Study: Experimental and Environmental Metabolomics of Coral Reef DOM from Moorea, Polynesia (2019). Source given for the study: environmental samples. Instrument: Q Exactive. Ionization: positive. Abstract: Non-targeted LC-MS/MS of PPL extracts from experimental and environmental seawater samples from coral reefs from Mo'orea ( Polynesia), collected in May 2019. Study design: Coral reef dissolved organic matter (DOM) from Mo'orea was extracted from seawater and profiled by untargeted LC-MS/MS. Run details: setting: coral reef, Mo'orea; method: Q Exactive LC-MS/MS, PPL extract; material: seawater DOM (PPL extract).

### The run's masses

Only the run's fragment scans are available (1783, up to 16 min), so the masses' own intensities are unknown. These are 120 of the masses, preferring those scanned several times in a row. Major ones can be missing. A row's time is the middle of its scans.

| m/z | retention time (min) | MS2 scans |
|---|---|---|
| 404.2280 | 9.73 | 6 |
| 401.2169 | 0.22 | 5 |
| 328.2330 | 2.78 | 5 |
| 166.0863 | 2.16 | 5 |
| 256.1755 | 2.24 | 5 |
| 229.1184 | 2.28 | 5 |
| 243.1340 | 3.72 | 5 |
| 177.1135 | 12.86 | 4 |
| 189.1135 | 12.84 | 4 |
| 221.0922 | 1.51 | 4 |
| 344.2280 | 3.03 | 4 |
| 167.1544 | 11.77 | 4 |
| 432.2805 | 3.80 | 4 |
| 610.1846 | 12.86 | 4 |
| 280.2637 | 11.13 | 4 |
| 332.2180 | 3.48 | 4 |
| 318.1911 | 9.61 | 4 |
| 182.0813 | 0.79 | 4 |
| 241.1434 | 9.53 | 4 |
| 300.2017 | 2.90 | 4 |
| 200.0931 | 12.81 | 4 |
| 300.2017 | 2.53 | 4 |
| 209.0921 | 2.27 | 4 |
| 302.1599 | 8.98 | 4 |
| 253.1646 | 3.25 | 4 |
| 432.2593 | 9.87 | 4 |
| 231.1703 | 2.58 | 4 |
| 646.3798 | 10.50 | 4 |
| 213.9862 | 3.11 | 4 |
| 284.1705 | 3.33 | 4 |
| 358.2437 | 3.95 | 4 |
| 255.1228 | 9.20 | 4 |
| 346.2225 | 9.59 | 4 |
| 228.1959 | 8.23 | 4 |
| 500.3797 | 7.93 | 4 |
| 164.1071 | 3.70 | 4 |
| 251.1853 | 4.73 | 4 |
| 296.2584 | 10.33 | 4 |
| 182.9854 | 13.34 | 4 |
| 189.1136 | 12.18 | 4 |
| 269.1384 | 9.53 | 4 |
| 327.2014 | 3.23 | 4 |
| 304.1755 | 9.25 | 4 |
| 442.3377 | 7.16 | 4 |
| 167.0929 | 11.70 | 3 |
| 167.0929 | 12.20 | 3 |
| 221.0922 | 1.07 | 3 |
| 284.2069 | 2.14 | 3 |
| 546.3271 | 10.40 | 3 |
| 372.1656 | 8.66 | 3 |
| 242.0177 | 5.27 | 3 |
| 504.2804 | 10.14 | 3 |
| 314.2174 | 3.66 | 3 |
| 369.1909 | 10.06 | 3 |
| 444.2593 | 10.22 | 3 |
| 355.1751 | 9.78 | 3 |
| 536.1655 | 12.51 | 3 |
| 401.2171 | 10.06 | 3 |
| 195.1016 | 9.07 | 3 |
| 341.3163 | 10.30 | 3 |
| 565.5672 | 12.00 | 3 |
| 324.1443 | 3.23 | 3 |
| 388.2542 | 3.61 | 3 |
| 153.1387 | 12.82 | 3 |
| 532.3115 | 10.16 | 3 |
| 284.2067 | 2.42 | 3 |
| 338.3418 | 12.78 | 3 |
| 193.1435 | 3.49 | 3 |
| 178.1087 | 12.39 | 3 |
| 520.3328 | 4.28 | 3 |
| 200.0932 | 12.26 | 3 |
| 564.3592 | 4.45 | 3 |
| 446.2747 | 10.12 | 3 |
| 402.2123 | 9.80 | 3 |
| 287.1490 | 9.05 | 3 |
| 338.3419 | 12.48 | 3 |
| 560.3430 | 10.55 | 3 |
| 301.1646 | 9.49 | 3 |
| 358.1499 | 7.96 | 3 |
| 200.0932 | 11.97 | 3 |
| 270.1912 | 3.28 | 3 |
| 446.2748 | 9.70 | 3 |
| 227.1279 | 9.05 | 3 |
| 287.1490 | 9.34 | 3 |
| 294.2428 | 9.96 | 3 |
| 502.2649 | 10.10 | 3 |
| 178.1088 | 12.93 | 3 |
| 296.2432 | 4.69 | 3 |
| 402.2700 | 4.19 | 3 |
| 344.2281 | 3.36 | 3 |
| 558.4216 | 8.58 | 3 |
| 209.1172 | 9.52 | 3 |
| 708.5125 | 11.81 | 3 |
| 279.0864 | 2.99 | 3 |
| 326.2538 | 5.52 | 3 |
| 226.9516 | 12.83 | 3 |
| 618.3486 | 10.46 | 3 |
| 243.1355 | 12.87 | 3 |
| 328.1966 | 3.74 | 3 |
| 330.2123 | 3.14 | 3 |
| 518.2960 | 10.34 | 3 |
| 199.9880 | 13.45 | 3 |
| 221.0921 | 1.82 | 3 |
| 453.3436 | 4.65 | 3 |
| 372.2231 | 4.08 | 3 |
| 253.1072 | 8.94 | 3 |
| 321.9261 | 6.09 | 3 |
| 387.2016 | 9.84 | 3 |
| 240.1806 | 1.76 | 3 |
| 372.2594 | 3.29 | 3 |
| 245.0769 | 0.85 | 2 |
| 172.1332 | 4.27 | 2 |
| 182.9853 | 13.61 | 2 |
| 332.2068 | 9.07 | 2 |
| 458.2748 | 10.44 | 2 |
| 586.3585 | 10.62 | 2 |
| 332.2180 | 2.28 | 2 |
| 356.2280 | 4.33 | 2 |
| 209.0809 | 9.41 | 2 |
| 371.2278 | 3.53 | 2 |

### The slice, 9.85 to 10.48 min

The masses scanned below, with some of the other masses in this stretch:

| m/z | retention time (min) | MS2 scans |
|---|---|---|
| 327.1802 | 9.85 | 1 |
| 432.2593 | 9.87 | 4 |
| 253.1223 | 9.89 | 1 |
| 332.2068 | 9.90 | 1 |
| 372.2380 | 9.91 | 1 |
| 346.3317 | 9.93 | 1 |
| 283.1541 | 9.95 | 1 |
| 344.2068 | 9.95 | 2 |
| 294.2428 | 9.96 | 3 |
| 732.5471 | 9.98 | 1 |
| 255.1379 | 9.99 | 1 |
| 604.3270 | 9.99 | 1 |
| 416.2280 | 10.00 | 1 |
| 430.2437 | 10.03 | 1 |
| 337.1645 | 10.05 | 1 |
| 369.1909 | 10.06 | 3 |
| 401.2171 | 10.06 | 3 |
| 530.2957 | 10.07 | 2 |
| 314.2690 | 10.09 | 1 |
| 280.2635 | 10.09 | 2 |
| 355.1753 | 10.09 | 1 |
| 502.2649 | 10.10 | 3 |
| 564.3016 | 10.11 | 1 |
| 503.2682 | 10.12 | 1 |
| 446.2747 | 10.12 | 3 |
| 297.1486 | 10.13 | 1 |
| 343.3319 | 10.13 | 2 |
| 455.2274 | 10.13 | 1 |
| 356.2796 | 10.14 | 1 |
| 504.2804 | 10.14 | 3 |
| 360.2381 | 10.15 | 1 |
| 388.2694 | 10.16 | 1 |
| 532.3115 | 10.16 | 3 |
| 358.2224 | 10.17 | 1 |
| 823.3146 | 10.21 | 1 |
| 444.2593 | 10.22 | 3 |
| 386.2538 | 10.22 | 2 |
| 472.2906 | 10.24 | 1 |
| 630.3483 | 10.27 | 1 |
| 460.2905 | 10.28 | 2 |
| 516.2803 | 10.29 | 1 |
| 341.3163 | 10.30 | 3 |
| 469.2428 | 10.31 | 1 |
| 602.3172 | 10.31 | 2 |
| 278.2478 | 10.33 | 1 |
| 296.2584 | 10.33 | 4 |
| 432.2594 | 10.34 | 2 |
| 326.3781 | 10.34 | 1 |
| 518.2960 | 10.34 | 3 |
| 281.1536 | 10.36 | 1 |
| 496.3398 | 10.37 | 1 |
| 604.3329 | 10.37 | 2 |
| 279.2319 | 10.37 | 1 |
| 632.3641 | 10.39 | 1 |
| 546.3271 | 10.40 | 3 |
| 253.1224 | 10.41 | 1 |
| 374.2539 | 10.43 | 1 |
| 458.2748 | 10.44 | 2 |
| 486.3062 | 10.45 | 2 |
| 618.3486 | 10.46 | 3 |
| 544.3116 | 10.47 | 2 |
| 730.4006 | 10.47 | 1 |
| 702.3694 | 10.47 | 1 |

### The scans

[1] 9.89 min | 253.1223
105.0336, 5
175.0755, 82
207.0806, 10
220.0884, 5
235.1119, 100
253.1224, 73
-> Ion C17H17O2+, likely [M+H]+ of C17H16O2; structure open.
Peaks:
  105.0336: C7H5O+
  175.0755: C11H11O2+ loss of C6H6
  207.0806: C15H11O+ loss of C2H6O
  235.1119: C17H15O+ loss of H2O
  253.1224: C17H17O2+ (precursor)

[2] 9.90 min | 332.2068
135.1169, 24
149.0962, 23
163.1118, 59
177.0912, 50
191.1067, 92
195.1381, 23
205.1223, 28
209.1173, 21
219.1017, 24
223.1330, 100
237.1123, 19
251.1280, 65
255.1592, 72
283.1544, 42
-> Ion C16H30NO6+, likely [M+NH4]+ of C16H26O6; structure open.
Peaks:
  135.1169: C10H15+
  149.0962: C10H13O+
  163.1118: C11H15O+
  177.0912: C11H13O2+
  195.1381: C12H19O2+
  205.1223: C13H17O2+
  219.1017: C13H15O3+
  223.1330: C13H19O3+
  237.1123: C13H17O4+
  251.1280: C14H19O4+
  255.1592: C14H23O4+ loss of C2H7NO2
  283.1544: C15H23O5+

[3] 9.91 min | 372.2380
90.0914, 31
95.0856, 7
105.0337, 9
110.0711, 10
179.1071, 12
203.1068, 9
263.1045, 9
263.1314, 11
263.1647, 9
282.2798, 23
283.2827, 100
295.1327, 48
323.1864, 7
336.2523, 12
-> Tentative composition C19H34NO6+. This ion alone may not settle the call. Some main peaks are unassigned, so the spectrum may be mixed.

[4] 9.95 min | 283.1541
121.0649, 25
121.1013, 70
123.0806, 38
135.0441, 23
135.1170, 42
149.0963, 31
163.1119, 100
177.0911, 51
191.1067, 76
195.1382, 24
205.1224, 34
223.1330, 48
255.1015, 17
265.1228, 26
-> Composition C15H23O5+; not identified further.
Peaks:
  121.0649: C8H9O+
  121.1013: C9H13+
  123.0806: C8H11O+
  135.0441: C8H7O2+
  135.1170: C10H15+
  149.0963: C10H13O+
  163.1119: C11H15O+
  177.0911: C11H13O2+
  191.1067: C12H15O2+ loss of C3H8O3
  195.1382: C12H19O2+ loss of C3H4O3
  205.1224: C13H17O2+ loss of C2H6O3
  223.1330: C13H19O3+ loss of C2H4O2

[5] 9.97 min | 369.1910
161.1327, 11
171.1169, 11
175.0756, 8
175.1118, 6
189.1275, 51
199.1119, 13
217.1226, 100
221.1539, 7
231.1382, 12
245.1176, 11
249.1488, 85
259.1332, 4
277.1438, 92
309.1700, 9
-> Ion C19H29O7+, likely [M+H]+ of C19H28O7; structure open.
Peaks:
  161.1327: C12H17+
  171.1169: C13H15+
  175.0756: C11H11O2+
  175.1118: C12H15O+
  189.1275: C13H17O+
  199.1119: C14H15O+
  217.1226: C14H17O2+
  221.1539: C14H21O2+
  231.1382: C15H19O2+
  249.1488: C15H21O3+
  259.1332: C16H19O3+
  277.1438: C16H21O4+ loss of C3H8O3
  309.1700: C17H25O5+ loss of C2H4O2

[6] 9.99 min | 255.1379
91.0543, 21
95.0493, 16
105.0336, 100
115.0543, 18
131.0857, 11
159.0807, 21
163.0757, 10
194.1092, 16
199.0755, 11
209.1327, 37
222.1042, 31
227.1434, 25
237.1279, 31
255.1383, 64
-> Composition C17H19O2+; not identified further.
Peaks:
  91.0543: C7H7+
  95.0493: C6H7O+
  105.0336: C7H5O+
  115.0543: C9H7+
  131.0857: C10H11+
  159.0807: C11H11O+ loss of C6H8O
  163.0757: C10H11O2+ loss of C7H8
  194.1092: C15H14+•
  199.0755: C13H11O2+ loss of C4H8
  209.1327: C16H17+ loss of CH2O2
  222.1042: C16H14O+•
  227.1434: C16H19O+ loss of CO
  237.1279: C17H17O+ loss of H2O
  255.1383: C17H19O2+ (precursor)

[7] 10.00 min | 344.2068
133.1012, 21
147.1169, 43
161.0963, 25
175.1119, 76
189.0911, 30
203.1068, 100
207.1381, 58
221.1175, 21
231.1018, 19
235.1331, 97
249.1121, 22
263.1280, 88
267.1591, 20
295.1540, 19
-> Ion C17H30NO6+, likely [M+NH4]+ of C17H26O6; structure open.
Peaks:
  133.1012: C10H13+
  147.1169: C11H15+
  161.0963: C11H13O+
  175.1119: C12H15O+
  189.0911: C12H13O2+
  207.1381: C13H19O2+
  231.1018: C14H15O3+
  235.1331: C14H19O3+
  249.1121: C14H17O4+
  263.1280: C15H19O4+
  267.1591: C15H23O4+ loss of C2H7NO2
  295.1540: C16H23O5+

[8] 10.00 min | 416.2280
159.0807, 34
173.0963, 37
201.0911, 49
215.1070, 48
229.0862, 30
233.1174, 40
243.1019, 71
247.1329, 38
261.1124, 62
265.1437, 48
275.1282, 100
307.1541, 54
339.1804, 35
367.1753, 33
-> Tentative composition C20H34NO8+. Class: Prenol lipids.
Peaks:
  159.0807: C11H11O+
  173.0963: C12H13O+
  201.0911: C13H13O2+
  215.1070: C14H15O2+
  265.1437: C15H21O4+
  307.1541: C17H23O5+
  339.1804: C18H27O6+ loss of C2H7NO2
  367.1753: C19H27O7+

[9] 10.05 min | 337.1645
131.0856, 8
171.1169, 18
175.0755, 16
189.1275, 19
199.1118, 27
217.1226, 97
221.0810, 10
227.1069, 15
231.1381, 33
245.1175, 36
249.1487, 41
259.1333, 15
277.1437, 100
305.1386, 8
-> Composition C18H25O6+; not identified further. Class: Prenol lipids.
Peaks:
  131.0856: C10H11+
  171.1169: C13H15+
  175.0755: C11H11O2+
  189.1275: C13H17O+
  199.1118: C14H15O+
  217.1226: C14H17O2+
  221.0810: C12H13O4+
  227.1069: C15H15O2+
  231.1381: C15H19O2+
  245.1175: C15H17O3+ loss of C3H8O3
  249.1487: C15H21O3+ loss of C3H4O3
  259.1333: C16H19O3+ loss of C2H6O3
  277.1437: C16H21O4+ loss of C2H4O2
  305.1386: C17H21O5+ loss of CH4O

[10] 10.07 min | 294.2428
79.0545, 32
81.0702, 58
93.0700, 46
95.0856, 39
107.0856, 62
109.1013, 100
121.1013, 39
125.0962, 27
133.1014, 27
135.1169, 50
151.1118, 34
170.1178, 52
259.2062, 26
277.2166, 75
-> Composition C18H32NO2+; not identified further.
Peaks:
  79.0545: C6H7+
  81.0702: C6H9+
  93.0700: C7H9+
  95.0856: C7H11+
  107.0856: C8H11+
  109.1013: C8H13+
  121.1013: C9H13+
  125.0962: C8H13O+
  133.1014: C10H13+
  135.1169: C10H15+
  151.1118: C10H15O+
  170.1178: C9H16NO2+
  259.2062: C18H27O+ loss of H2O + NH3
  277.2166: C18H29O2+ loss of NH3

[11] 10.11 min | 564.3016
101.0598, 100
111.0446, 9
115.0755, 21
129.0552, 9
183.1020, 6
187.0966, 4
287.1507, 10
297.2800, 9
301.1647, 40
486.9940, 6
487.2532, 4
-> Ion C26H46NO12+, likely [M+NH4]+ of C26H42O12; structure open. Class: Carboxylic acids and derivatives.
Peaks:
  101.0598: C5H9O2+
  111.0446: C6H7O2+
  115.0755: C6H11O2+
  129.0552: C6H9O3+
  183.1020: C10H15O3+
  187.0966: C9H15O4+
  297.2800: C19H37O2+
  301.1647: C15H25O6+
  487.2532: C24H39O10+ loss of C2H7NO2

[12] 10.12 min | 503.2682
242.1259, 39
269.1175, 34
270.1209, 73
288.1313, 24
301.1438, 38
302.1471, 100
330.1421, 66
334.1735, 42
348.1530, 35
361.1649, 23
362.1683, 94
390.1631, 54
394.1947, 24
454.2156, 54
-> Composition C24H40NO10+; not identified further. The selected precursor is its M+1 isotope peak.

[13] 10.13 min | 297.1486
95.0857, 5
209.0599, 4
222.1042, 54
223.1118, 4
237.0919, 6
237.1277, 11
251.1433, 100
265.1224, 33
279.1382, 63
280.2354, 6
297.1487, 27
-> Composition C19H21O3+; not identified further.
Peaks:
  95.0857: C7H11+
  209.0599: C14H9O2+ loss of C5H12O
  222.1042: C16H14O+•
  223.1118: C16H15O+ loss of C3H6O2
  237.0919: C16H13O2+ loss of C3H8O
  237.1277: C17H17O+ loss of C2H4O2
  251.1433: C18H19O+ loss of CH2O2
  265.1224: C18H17O2+ loss of CH4O
  279.1382: C19H19O2+ loss of H2O
  297.1487: C19H21O3+ (precursor)

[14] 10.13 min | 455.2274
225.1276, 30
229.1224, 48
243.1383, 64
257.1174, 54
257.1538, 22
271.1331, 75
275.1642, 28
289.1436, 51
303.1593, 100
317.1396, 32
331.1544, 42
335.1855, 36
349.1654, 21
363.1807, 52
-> Mass differences fit C6H12O6 to 275.1642. No confident formula. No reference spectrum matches.

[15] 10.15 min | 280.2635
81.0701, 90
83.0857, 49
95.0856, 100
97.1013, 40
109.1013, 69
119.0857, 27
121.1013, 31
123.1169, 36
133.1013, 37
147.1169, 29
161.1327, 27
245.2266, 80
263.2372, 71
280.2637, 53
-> Composition C18H34NO+; not identified further. Class: Fatty Acyls.
Peaks:
  81.0701: C6H9+
  83.0857: C6H11+
  95.0856: C7H11+
  97.1013: C7H13+
  109.1013: C8H13+
  119.0857: C9H11+
  121.1013: C9H13+
  123.1169: C9H15+
  133.1013: C10H13+
  147.1169: C11H15+
  245.2266: C18H29+ loss of H2O + NH3
  263.2372: C18H31O+ loss of NH3
  280.2637: C18H34NO+ (precursor)

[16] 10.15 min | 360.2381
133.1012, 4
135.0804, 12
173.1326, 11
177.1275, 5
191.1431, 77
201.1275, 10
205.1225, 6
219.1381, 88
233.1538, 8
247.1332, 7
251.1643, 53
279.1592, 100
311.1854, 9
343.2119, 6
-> Ion C18H34NO6+, likely [M+NH4]+ of C18H30O6; structure open.
Peaks:
  133.1012: C10H13+
  135.0804: C9H11O+
  173.1326: C13H17+
  177.1275: C12H17O+
  191.1431: C13H19O+
  233.1538: C15H21O2+
  247.1332: C15H19O3+
  251.1643: C15H23O3+
  279.1592: C16H23O4+
  311.1854: C17H27O5+
  343.2119: C18H31O6+ loss of NH3

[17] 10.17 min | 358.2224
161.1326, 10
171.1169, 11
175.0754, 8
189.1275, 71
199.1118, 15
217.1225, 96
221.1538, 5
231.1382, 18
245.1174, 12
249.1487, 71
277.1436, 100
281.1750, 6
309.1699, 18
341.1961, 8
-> Ion C18H32NO6+, likely [M+NH4]+ of C18H28O6; structure open.
Peaks:
  161.1326: C12H17+
  171.1169: C13H15+
  175.0754: C11H11O2+
  189.1275: C13H17O+
  221.1538: C14H21O2+
  231.1382: C15H19O2+
  245.1174: C15H17O3+
  249.1487: C15H21O3+
  277.1436: C16H21O4+
  281.1750: C16H25O4+ loss of C2H7NO2
  309.1699: C17H25O5+
  341.1961: C18H29O6+ loss of NH3

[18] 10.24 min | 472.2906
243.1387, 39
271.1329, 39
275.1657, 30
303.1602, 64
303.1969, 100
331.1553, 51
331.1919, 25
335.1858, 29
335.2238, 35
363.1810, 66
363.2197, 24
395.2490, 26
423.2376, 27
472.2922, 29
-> No confident formula. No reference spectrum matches.

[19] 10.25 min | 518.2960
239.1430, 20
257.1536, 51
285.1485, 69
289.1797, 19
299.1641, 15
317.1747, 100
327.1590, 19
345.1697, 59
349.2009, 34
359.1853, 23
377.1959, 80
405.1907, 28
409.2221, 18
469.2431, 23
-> Composition C25H44NO10+; not identified further. A better scan would help confirm this. Some main peaks are unassigned, so the spectrum may be mixed.

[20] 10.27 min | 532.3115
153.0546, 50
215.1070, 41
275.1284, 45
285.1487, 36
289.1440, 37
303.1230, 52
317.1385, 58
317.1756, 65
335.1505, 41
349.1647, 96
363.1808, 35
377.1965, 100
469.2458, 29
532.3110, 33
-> Tentative composition C26H46NO10+. A better scan would help confirm this. Some main peaks are unassigned, so the spectrum may be mixed.

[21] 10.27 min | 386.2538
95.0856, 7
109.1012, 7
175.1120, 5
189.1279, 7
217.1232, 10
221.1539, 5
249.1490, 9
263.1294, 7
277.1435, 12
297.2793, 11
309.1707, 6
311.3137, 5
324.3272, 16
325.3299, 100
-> Tentative composition C20H36NO6+. A better scan would help confirm this. Some main peaks are unassigned, so the spectrum may be mixed.

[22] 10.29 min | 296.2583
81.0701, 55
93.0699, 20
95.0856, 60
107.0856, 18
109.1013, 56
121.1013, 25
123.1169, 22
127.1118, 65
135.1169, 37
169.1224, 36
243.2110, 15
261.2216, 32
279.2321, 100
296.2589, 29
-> Composition C18H34NO2+; not identified further. Class: Fatty Acyls.
Peaks:
  81.0701: C6H9+
  93.0699: C7H9+
  95.0856: C7H11+
  107.0856: C8H11+
  109.1013: C8H13+
  121.1013: C9H13+
  123.1169: C9H15+
  127.1118: C8H15O+
  135.1169: C10H15+
  169.1224: C10H17O2+
  243.2110: C18H27+ loss of 2 H2O + NH3
  261.2216: C18H29O+ loss of H2O + NH3
  279.2321: C18H31O2+ loss of NH3
  296.2589: C18H34NO2+ (precursor)

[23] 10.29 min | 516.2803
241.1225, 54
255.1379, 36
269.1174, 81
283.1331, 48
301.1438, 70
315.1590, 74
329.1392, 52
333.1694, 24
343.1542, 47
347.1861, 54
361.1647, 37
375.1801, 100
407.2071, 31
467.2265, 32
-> Formula C24H36F3N5O4 ([M+H]+), rings plus double bonds: 8. No structure assigned.
Peaks:
  241.1225: C16H17O2+
  255.1379: C17H19O2+
  269.1174: C17H17O3+
  283.1331: C18H19O3+
  301.1438: C18H21O4+
  315.1590: C19H23O4+
  343.1542: C21H20F3N+•
  347.1861: C21H24F3N+•
  361.1647: C21H22F3NO+•
  375.1801: C22H24F3NO+•
  467.2265: C23H30F3N4O3+

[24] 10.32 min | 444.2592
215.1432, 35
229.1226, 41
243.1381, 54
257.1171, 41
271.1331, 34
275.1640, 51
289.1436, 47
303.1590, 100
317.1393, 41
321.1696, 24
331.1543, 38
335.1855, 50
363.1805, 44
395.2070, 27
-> Ion C22H38NO8+, likely [M+NH4]+ of C22H34O8; structure open.
Peaks:
  215.1432: C15H19O+
  229.1226: C15H17O2+
  243.1381: C16H19O2+
  331.1543: C19H23O5+
  335.1855: C19H27O5+
  363.1805: C20H27O6+
  395.2070: C21H31O7+

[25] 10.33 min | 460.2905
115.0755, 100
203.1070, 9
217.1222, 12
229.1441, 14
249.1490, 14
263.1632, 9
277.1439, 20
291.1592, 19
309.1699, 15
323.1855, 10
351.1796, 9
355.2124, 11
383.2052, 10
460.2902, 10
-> Tentative composition C23H42NO8+. This ion alone may not settle the call.
Peaks:
  115.0755: C6H11O2+
  203.1070: C13H15O2+
  217.1222: C14H17O2+
  229.1441: C12H21O4+
  249.1490: C15H21O3+
  355.2124: C19H31O6+
  460.2902: C23H42NO8+ (precursor)

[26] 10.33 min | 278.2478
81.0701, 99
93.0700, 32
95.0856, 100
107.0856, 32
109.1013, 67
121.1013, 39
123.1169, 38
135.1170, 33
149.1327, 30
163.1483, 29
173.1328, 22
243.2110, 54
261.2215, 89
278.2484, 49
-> Composition C18H32NO+; not identified further.
Peaks:
  81.0701: C6H9+
  93.0700: C7H9+
  95.0856: C7H11+
  107.0856: C8H11+
  109.1013: C8H13+
  121.1013: C9H13+
  123.1169: C9H15+
  135.1170: C10H15+
  149.1327: C11H17+
  163.1483: C12H19+
  243.2110: C18H27+ loss of H2O + NH3
  261.2215: C18H29O+ loss of NH3
  278.2484: C18H32NO+ (precursor)

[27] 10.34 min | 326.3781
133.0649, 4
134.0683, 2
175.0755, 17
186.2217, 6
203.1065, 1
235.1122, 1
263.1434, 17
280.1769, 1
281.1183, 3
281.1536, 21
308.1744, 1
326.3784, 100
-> Tentative composition C22H48N+. A better scan would help confirm this.

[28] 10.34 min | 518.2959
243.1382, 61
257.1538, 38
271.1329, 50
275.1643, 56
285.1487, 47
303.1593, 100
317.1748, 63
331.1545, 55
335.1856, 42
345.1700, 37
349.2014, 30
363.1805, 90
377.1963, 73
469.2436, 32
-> Tentative composition C25H44NO10+. Some main peaks are unassigned, so the spectrum may be mixed.

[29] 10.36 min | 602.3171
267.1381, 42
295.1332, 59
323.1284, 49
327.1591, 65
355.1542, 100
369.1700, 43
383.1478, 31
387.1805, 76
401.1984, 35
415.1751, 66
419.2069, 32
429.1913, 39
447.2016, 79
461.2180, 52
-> No confident formula. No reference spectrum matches.

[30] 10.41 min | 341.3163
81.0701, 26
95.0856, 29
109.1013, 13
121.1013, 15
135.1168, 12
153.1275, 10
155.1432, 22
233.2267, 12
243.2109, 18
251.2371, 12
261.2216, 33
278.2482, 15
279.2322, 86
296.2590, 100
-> Tentative composition C20H41N2O2+. This ion alone may not settle the call.
Peaks:
  81.0701: C6H9+
  95.0856: C7H11+
  109.1013: C8H13+
  121.1013: C9H13+
  135.1168: C10H15+
  153.1275: C10H17O+
  155.1432: C10H19O+
  233.2267: C17H29+
  251.2371: C17H31O+ loss of C3H10N2O
  278.2482: C18H32NO+
  296.2590: C18H34NO2+ loss of C2H7N

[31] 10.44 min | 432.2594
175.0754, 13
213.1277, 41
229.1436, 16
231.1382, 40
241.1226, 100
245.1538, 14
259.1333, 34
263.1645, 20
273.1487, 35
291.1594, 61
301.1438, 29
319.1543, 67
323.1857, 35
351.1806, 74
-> No confident formula. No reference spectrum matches.

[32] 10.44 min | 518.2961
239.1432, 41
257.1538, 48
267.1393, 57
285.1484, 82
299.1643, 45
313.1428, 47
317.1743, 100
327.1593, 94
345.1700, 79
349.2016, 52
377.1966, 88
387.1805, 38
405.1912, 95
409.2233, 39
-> Composition C25H44NO10+; not identified further. A better scan would help confirm this. Some main peaks are unassigned, so the spectrum may be mixed.

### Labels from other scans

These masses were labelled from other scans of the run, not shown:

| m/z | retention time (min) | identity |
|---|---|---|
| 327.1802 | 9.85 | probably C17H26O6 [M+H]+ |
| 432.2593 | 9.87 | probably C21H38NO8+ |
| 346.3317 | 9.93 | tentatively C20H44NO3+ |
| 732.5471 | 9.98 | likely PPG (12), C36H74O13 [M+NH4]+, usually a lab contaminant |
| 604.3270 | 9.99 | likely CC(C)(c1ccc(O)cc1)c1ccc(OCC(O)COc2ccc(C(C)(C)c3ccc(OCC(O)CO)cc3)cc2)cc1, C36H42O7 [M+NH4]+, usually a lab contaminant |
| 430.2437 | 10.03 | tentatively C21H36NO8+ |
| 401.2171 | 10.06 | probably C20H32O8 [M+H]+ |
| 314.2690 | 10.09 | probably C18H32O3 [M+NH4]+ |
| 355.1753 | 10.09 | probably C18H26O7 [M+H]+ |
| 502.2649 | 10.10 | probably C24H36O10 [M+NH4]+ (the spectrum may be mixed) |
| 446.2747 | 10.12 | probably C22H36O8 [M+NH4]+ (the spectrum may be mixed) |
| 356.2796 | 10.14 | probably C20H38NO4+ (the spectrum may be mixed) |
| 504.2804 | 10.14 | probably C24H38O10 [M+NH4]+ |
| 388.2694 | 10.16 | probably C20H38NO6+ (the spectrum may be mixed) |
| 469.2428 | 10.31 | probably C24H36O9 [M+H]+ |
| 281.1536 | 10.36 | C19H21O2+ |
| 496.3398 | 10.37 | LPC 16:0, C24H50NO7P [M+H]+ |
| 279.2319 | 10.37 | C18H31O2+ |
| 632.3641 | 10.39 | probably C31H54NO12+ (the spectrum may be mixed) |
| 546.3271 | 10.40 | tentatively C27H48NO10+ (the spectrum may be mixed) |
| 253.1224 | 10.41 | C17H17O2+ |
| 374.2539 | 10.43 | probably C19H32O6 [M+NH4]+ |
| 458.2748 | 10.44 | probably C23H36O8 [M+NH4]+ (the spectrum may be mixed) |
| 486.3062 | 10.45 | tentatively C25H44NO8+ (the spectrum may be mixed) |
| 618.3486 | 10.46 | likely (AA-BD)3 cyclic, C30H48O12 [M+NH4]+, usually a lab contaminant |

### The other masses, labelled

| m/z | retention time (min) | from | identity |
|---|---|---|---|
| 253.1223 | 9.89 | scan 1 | probably C17H16O2 [M+H]+ |
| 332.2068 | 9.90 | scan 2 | probably C16H26O6 [M+NH4]+ |
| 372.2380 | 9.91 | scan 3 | tentatively C19H34NO6+ (the spectrum may be mixed) |
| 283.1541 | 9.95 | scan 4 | C15H23O5+ |
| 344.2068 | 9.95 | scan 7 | probably C17H26O6 [M+NH4]+ |
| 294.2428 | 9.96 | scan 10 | C18H32NO2+ |
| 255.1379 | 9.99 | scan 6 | C17H19O2+ |
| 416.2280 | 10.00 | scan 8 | tentatively C20H34NO8+ |
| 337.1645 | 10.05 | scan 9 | C18H25O6+ |
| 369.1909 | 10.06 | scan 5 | probably C19H28O7 [M+H]+ |
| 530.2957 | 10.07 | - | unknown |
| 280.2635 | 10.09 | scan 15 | C18H34NO+ |
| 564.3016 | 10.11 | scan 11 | probably C26H42O12 [M+NH4]+ |
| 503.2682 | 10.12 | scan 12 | perhaps an isotope peak of C24H40NO10+ |
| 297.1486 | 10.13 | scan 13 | C19H21O3+ |
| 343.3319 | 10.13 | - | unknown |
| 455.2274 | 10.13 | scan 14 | unknown |
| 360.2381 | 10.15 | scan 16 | probably C18H30O6 [M+NH4]+ |
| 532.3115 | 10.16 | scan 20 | tentatively C26H46NO10+ (the spectrum may be mixed) |
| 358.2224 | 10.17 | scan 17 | probably C18H28O6 [M+NH4]+ |
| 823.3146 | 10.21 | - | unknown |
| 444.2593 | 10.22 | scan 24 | probably C22H34O8 [M+NH4]+ |
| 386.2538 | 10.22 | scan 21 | tentatively C20H36NO6+ (the spectrum may be mixed) |
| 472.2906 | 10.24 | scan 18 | unknown |
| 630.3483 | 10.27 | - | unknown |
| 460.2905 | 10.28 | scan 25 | tentatively C23H42NO8+ |
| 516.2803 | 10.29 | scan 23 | probably C24H36F3N5O4 [M+H]+ |
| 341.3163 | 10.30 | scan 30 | tentatively C20H41N2O2+ |
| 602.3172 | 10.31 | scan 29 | unknown |
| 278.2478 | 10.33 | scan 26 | C18H32NO+ |
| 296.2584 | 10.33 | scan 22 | C18H34NO2+ |
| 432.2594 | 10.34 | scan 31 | unknown |
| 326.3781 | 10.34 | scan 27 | tentatively C22H48N+ |
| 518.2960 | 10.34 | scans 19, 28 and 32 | probably C25H44NO10+ (the spectrum may be mixed) |
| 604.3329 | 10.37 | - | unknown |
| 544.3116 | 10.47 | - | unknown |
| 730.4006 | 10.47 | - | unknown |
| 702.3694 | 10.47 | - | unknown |